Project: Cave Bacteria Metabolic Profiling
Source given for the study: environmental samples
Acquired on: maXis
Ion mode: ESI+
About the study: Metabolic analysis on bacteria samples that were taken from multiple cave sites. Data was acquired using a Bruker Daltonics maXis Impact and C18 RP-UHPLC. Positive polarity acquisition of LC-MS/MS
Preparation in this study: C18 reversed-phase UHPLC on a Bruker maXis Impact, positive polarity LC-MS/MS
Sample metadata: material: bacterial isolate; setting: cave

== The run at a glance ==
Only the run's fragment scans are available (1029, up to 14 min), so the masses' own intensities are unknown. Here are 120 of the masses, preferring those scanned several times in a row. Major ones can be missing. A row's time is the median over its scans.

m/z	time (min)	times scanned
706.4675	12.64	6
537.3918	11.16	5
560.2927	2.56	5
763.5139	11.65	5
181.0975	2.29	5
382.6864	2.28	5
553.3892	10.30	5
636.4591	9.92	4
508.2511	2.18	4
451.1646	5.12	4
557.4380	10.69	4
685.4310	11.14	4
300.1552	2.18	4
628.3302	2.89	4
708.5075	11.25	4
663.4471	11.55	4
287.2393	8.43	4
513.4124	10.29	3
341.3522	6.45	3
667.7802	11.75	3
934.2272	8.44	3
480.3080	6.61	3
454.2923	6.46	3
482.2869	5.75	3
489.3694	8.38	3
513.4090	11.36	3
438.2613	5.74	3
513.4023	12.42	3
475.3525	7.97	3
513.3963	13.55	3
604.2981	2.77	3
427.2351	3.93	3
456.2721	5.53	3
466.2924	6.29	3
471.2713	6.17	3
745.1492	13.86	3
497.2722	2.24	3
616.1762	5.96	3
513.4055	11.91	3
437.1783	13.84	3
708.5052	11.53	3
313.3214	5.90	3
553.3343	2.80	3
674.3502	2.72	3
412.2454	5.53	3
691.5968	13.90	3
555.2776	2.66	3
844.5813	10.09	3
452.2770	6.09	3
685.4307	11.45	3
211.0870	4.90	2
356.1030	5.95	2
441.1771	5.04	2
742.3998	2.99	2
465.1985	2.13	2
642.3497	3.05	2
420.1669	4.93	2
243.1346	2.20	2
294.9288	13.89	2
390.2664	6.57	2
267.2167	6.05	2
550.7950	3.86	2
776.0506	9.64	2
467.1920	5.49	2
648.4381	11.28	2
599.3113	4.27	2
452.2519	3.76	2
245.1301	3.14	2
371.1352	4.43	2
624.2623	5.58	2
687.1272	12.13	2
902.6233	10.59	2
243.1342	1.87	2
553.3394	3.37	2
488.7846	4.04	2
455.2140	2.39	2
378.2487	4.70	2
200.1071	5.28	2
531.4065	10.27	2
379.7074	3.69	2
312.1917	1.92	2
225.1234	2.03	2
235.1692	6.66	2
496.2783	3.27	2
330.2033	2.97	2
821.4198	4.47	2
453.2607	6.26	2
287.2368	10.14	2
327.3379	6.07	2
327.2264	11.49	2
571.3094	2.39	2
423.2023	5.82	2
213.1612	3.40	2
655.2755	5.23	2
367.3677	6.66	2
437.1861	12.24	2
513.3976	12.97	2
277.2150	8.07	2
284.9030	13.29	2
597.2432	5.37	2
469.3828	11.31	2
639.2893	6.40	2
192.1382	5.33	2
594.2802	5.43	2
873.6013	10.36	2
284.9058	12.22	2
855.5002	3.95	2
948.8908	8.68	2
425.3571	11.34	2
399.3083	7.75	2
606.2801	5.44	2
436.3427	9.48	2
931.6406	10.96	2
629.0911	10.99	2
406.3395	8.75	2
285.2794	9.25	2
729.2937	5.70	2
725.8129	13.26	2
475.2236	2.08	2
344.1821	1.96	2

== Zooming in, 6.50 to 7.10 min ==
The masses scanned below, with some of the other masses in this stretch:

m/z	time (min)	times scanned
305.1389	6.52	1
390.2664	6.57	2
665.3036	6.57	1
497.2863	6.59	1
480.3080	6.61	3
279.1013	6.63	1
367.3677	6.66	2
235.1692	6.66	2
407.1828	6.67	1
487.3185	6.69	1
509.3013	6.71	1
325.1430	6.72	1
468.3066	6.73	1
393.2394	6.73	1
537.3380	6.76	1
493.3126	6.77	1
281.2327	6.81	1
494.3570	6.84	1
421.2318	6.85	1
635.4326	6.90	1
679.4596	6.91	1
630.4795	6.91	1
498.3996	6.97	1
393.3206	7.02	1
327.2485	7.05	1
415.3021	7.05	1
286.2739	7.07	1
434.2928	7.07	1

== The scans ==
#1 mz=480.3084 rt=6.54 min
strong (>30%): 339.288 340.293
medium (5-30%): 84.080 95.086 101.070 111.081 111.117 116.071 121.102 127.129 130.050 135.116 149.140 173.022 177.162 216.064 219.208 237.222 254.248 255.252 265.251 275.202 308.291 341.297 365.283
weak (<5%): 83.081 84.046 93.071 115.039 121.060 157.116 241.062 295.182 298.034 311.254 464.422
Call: Lipid: LPE 18:1 (C23H46NO7P, [M+H]+).
Assigned peaks: m/z 84.046 C4H6NO+ | m/z 84.080 C5H10N+ | m/z 93.071 C7H9+ | m/z 95.086 C7H11+ | m/z 111.081 C7H11O+ | m/z 111.117 C8H15+ | m/z 115.039 C5H7O3+ | m/z 116.071 C5H10NO2+ | m/z 121.102 C9H13+ | m/z 130.050 C5H8NO3+ | m/z 135.116 C10H15+ | m/z 177.162 C13H21+ | m/z 237.222 C16H29O+ | m/z 241.062 C11H14O4P+ | m/z 254.248 C16H32NO+ | m/z 265.251 C18H33O+ | m/z 308.291 C20H38NO+ loss of C3H9O6P | m/z 339.288 C21H39O3+ loss of C2H8NO4P | m/z 365.283 C19H42O4P+ loss of C4H5NO3

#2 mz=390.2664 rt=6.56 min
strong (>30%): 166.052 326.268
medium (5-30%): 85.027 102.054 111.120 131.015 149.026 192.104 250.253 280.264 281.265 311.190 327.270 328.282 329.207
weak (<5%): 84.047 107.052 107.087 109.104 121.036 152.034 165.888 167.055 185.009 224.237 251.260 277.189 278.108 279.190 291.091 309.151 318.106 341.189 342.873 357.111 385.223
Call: Ion C20H40NO4S+, likely [M+H]+ of C20H39NO4S; structure open. Estimated probability 0.94. Class: Carboxylic acids and derivatives.
Assigned peaks: m/z 85.027 C4H5O2+ | m/z 102.054 C4H8NO2+ | m/z 131.015 C5H7O2S+ | m/z 149.026 C5H9O3S+ | m/z 250.253 C17H32N+ loss of C3H8O4S | m/z 280.264 C18H34NO+ loss of C2H6O3S | m/z 326.268 C19H36NO3+ loss of CH4OS | m/z 328.282 C19H38NO3+ loss of CH2OS
Ranked candidates for C20H39NO4S [M+H]+: 4-methylsulfinyl-2-(pentadecanoylamino)butanoic acid, CCCCCCCCCCCCCCC(=O)NC(CCS(C)=O)C(=O)O (in silico), p=0.14 | other, p=0.86

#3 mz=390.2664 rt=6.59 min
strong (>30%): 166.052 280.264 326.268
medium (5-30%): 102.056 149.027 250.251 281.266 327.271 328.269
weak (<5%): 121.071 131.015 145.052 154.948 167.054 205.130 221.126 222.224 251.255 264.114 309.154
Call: Ion C20H40NO4S+, likely [M+H]+ of C20H39NO4S; structure open. Estimated probability 0.95.
Assigned peaks: m/z 102.056 C4H8NO2+ | m/z 149.027 C5H9O3S+ | m/z 166.052 C5H12NO3S+ | m/z 250.251 C17H32N+ loss of C3H8O4S | m/z 280.264 C18H34NO+ loss of C2H6O3S | m/z 326.268 C19H36NO3+ loss of CH4OS | m/z 328.269 C19H38NOS+ loss of CH2O3
Ranked candidates for C20H39NO4S [M+H]+: 4-methylsulfinyl-2-(pentadecanoylamino)butanoic acid, CCCCCCCCCCCCCCC(=O)NC(CCS(C)=O)C(=O)O (in silico), p=0.14 | other, p=0.86

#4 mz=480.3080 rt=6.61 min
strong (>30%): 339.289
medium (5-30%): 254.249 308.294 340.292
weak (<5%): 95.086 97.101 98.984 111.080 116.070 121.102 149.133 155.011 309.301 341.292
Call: Fragments are those of a lysophosphatidylethanolamine. Mass fits LPE 18:1, C23H46NO7P, as [M+H]+.
Assigned peaks: m/z 95.086 C7H11+ | m/z 97.101 C7H13+ | m/z 98.984 H4O4P+ | m/z 149.133 C11H17+ | m/z 155.011 C3H8O5P+ | m/z 254.249 C16H32NO+ | m/z 308.294 C20H38NO+ loss of C3H9O6P | m/z 339.289 C21H39O3+ loss of C2H8NO4P

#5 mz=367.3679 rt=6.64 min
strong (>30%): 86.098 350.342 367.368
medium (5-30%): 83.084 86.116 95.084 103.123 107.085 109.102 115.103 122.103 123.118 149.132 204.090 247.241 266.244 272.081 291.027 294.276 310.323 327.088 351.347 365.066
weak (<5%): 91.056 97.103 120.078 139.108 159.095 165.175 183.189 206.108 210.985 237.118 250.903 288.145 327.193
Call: Ion C23H47N2O+, likely [M+H]+ of C23H46N2O; structure open. Estimated probability 0.83. Class: Fatty Acyls.
Assigned peaks: m/z 83.084 C6H11+ | m/z 86.098 C5H12N+ | m/z 91.056 C7H7+ | m/z 95.084 C7H11+ | m/z 97.103 C7H13+ | m/z 103.123 C5H15N2+ | m/z 107.085 C8H11+ | m/z 109.102 C8H13+ | m/z 123.118 C9H15+ | m/z 149.132 C11H17+ | m/z 294.276 C19H36NO+ loss of C4H11N | m/z 350.342 C23H44NO+ loss of NH3 | m/z 367.368 C23H47N2O+ precursor

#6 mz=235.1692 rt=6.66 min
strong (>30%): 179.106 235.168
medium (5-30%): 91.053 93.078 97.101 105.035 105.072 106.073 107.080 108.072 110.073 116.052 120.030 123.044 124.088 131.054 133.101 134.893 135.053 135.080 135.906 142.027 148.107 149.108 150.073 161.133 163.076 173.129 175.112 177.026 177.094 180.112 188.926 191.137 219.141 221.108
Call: Ion C15H23O2+, likely [M+H]+ of C15H22O2; structure open. Estimated probability 0.78.
Assigned peaks: m/z 91.053 C7H7+ loss of C8H16O2 | m/z 97.101 C7H13+ loss of C8H10O2 | m/z 105.035 C7H5O+ loss of C8H18O | m/z 123.044 C7H7O2+ loss of C8H16 | m/z 133.101 C10H13+ loss of C5H10O2 | m/z 135.080 C9H11O+ loss of C6H12O | m/z 161.133 C12H17+ loss of C3H6O2 | m/z 163.076 C10H11O2+ loss of C5H12 | m/z 175.112 C12H15O+ loss of C3H8O | m/z 179.106 C11H15O2+ loss of C4H8 | m/z 235.168 C15H23O2+ precursor

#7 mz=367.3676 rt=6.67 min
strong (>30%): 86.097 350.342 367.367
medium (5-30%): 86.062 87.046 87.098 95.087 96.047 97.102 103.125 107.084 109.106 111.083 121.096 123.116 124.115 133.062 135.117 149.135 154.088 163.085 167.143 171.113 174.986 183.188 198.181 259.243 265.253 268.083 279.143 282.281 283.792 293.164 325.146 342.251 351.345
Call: Ion C23H47N2O+, likely [M+H]+ of C23H46N2O; structure open.

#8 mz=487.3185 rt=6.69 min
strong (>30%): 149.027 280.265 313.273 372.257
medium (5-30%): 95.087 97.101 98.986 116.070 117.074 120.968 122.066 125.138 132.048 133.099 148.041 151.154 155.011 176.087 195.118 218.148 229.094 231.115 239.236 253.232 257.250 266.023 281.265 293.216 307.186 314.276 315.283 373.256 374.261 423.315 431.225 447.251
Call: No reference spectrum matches. Formula candidates: C25H47N2O5S+ 0.16. Fragments with one fitting formula: 116.070 C5H10NO2+, 97.101 C7H13+, 95.087 C7H11+.

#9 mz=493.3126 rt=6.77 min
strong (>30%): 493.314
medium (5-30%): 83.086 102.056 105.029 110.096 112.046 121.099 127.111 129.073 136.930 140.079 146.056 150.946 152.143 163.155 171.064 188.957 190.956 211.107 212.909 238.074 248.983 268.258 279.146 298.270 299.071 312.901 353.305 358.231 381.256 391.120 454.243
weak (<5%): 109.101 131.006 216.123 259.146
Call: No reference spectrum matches. No formula scored well. Fragments with one fitting formula: 163.155 C6H19N4O+, 102.056 C4H8NO2+, 83.086 C6H11+.

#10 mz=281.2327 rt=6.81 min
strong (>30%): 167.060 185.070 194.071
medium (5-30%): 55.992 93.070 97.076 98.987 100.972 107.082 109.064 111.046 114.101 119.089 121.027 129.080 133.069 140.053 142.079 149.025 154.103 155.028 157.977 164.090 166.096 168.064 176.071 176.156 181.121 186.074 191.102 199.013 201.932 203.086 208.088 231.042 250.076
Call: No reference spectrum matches. No formula scored well. Fragments with one fitting formula: 114.101 C5H12N3+.

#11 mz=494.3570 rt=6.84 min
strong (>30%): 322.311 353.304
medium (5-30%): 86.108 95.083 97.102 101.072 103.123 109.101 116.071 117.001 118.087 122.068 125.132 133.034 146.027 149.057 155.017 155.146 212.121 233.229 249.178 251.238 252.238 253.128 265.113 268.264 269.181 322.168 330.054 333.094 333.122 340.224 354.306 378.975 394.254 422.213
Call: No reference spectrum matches. No formula scored well. Fragments with one fitting formula: 125.132 C9H17+, 118.087 C5H12NO2+, 116.071 C5H10NO2+, 103.123 C5H15N2+, 101.072 C4H9N2O+, 97.102 C7H13+.

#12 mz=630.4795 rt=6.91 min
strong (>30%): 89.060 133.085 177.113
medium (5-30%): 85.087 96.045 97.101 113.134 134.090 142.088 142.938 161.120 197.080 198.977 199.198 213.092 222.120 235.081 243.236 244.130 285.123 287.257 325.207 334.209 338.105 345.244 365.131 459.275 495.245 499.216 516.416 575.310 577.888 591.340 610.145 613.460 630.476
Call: Ion formula probably C31H68NO11+. Estimated probability 0.58.
Assigned peaks: m/z 89.060 C4H9O2+ | m/z 97.101 C7H13+ | m/z 113.134 C8H17+ | m/z 133.085 C6H13O3+ | m/z 177.113 C8H17O4+ | m/z 197.080 C10H13O4+ | m/z 213.092 C14H13O2+ | m/z 235.081 C9H15O7+ | m/z 287.257 C17H35O3+ | m/z 345.244 C22H33O3+ | m/z 459.275 C20H43O11+ loss of C11H25N | m/z 630.476 C31H68NO11+ precursor
Ranked candidates for C31H64O11 [M+NH4]+: CCCCCCCCCCCOCCOCCOCCOCCOCCOCCOCCOCCOCCOCCO, p=0.15 | CCCCCCOCCOCCOCCOCCOCCOCCOCCOCCOCCOCCOCCCCC, p=0.05 | CCCCCC(CCCCC)OCCOCCOCCOCCOCCOCCOCCOCCOCCOCCO, p=0.05 | other, p=0.75

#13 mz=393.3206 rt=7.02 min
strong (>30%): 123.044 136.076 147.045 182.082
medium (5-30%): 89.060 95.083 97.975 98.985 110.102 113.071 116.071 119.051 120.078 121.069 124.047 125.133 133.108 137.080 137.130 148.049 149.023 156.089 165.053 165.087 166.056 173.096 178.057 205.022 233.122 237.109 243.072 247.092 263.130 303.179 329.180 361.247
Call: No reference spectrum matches. No formula scored well. Fragments with one fitting formula: 125.133 C9H17+, 116.071 C5H10NO2+, 89.060 C4H9O2+.

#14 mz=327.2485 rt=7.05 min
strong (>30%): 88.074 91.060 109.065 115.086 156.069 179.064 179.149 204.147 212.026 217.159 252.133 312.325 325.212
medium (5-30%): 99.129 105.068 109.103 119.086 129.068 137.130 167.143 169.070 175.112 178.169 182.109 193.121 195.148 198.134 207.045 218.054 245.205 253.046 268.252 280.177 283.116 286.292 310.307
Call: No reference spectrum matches. No formula scored well. Fragments with one fitting formula: 115.086 C5H11N2O+, 88.074 C4H10NO+.

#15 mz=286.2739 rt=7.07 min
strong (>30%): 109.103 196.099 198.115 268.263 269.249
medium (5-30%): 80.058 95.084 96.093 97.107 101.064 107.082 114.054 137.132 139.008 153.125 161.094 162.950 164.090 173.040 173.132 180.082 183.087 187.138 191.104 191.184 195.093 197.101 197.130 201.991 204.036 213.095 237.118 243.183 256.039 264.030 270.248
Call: The ion is C17H36NO2+. Much of the strong signal is not assigned to this ion.

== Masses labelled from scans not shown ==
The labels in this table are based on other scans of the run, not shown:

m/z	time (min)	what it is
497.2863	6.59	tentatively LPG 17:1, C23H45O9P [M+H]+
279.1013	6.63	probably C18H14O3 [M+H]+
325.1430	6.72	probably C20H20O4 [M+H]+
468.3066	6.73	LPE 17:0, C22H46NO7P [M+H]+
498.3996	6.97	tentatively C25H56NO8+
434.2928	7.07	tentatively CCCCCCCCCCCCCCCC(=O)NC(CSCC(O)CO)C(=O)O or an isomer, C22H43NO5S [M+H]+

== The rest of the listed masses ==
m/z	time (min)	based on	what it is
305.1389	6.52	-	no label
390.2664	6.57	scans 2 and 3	probably C20H39NO4S [M+H]+
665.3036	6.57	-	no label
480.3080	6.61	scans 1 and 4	LPE 18:1, C23H46NO7P [M+H]+
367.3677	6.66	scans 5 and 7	probably C23H46N2O [M+H]+
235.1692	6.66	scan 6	probably C15H22O2 [M+H]+
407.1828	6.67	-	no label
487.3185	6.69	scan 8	no label
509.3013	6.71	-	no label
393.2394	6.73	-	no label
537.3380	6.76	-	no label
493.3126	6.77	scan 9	no label
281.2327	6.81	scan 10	no label
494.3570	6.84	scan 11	no label
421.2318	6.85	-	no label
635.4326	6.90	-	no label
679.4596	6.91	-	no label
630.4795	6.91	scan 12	tentatively C31H68NO11+
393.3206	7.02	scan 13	no label
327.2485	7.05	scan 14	no label
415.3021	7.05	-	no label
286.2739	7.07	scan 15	probably C17H36NO2+ (the spectrum may be mixed)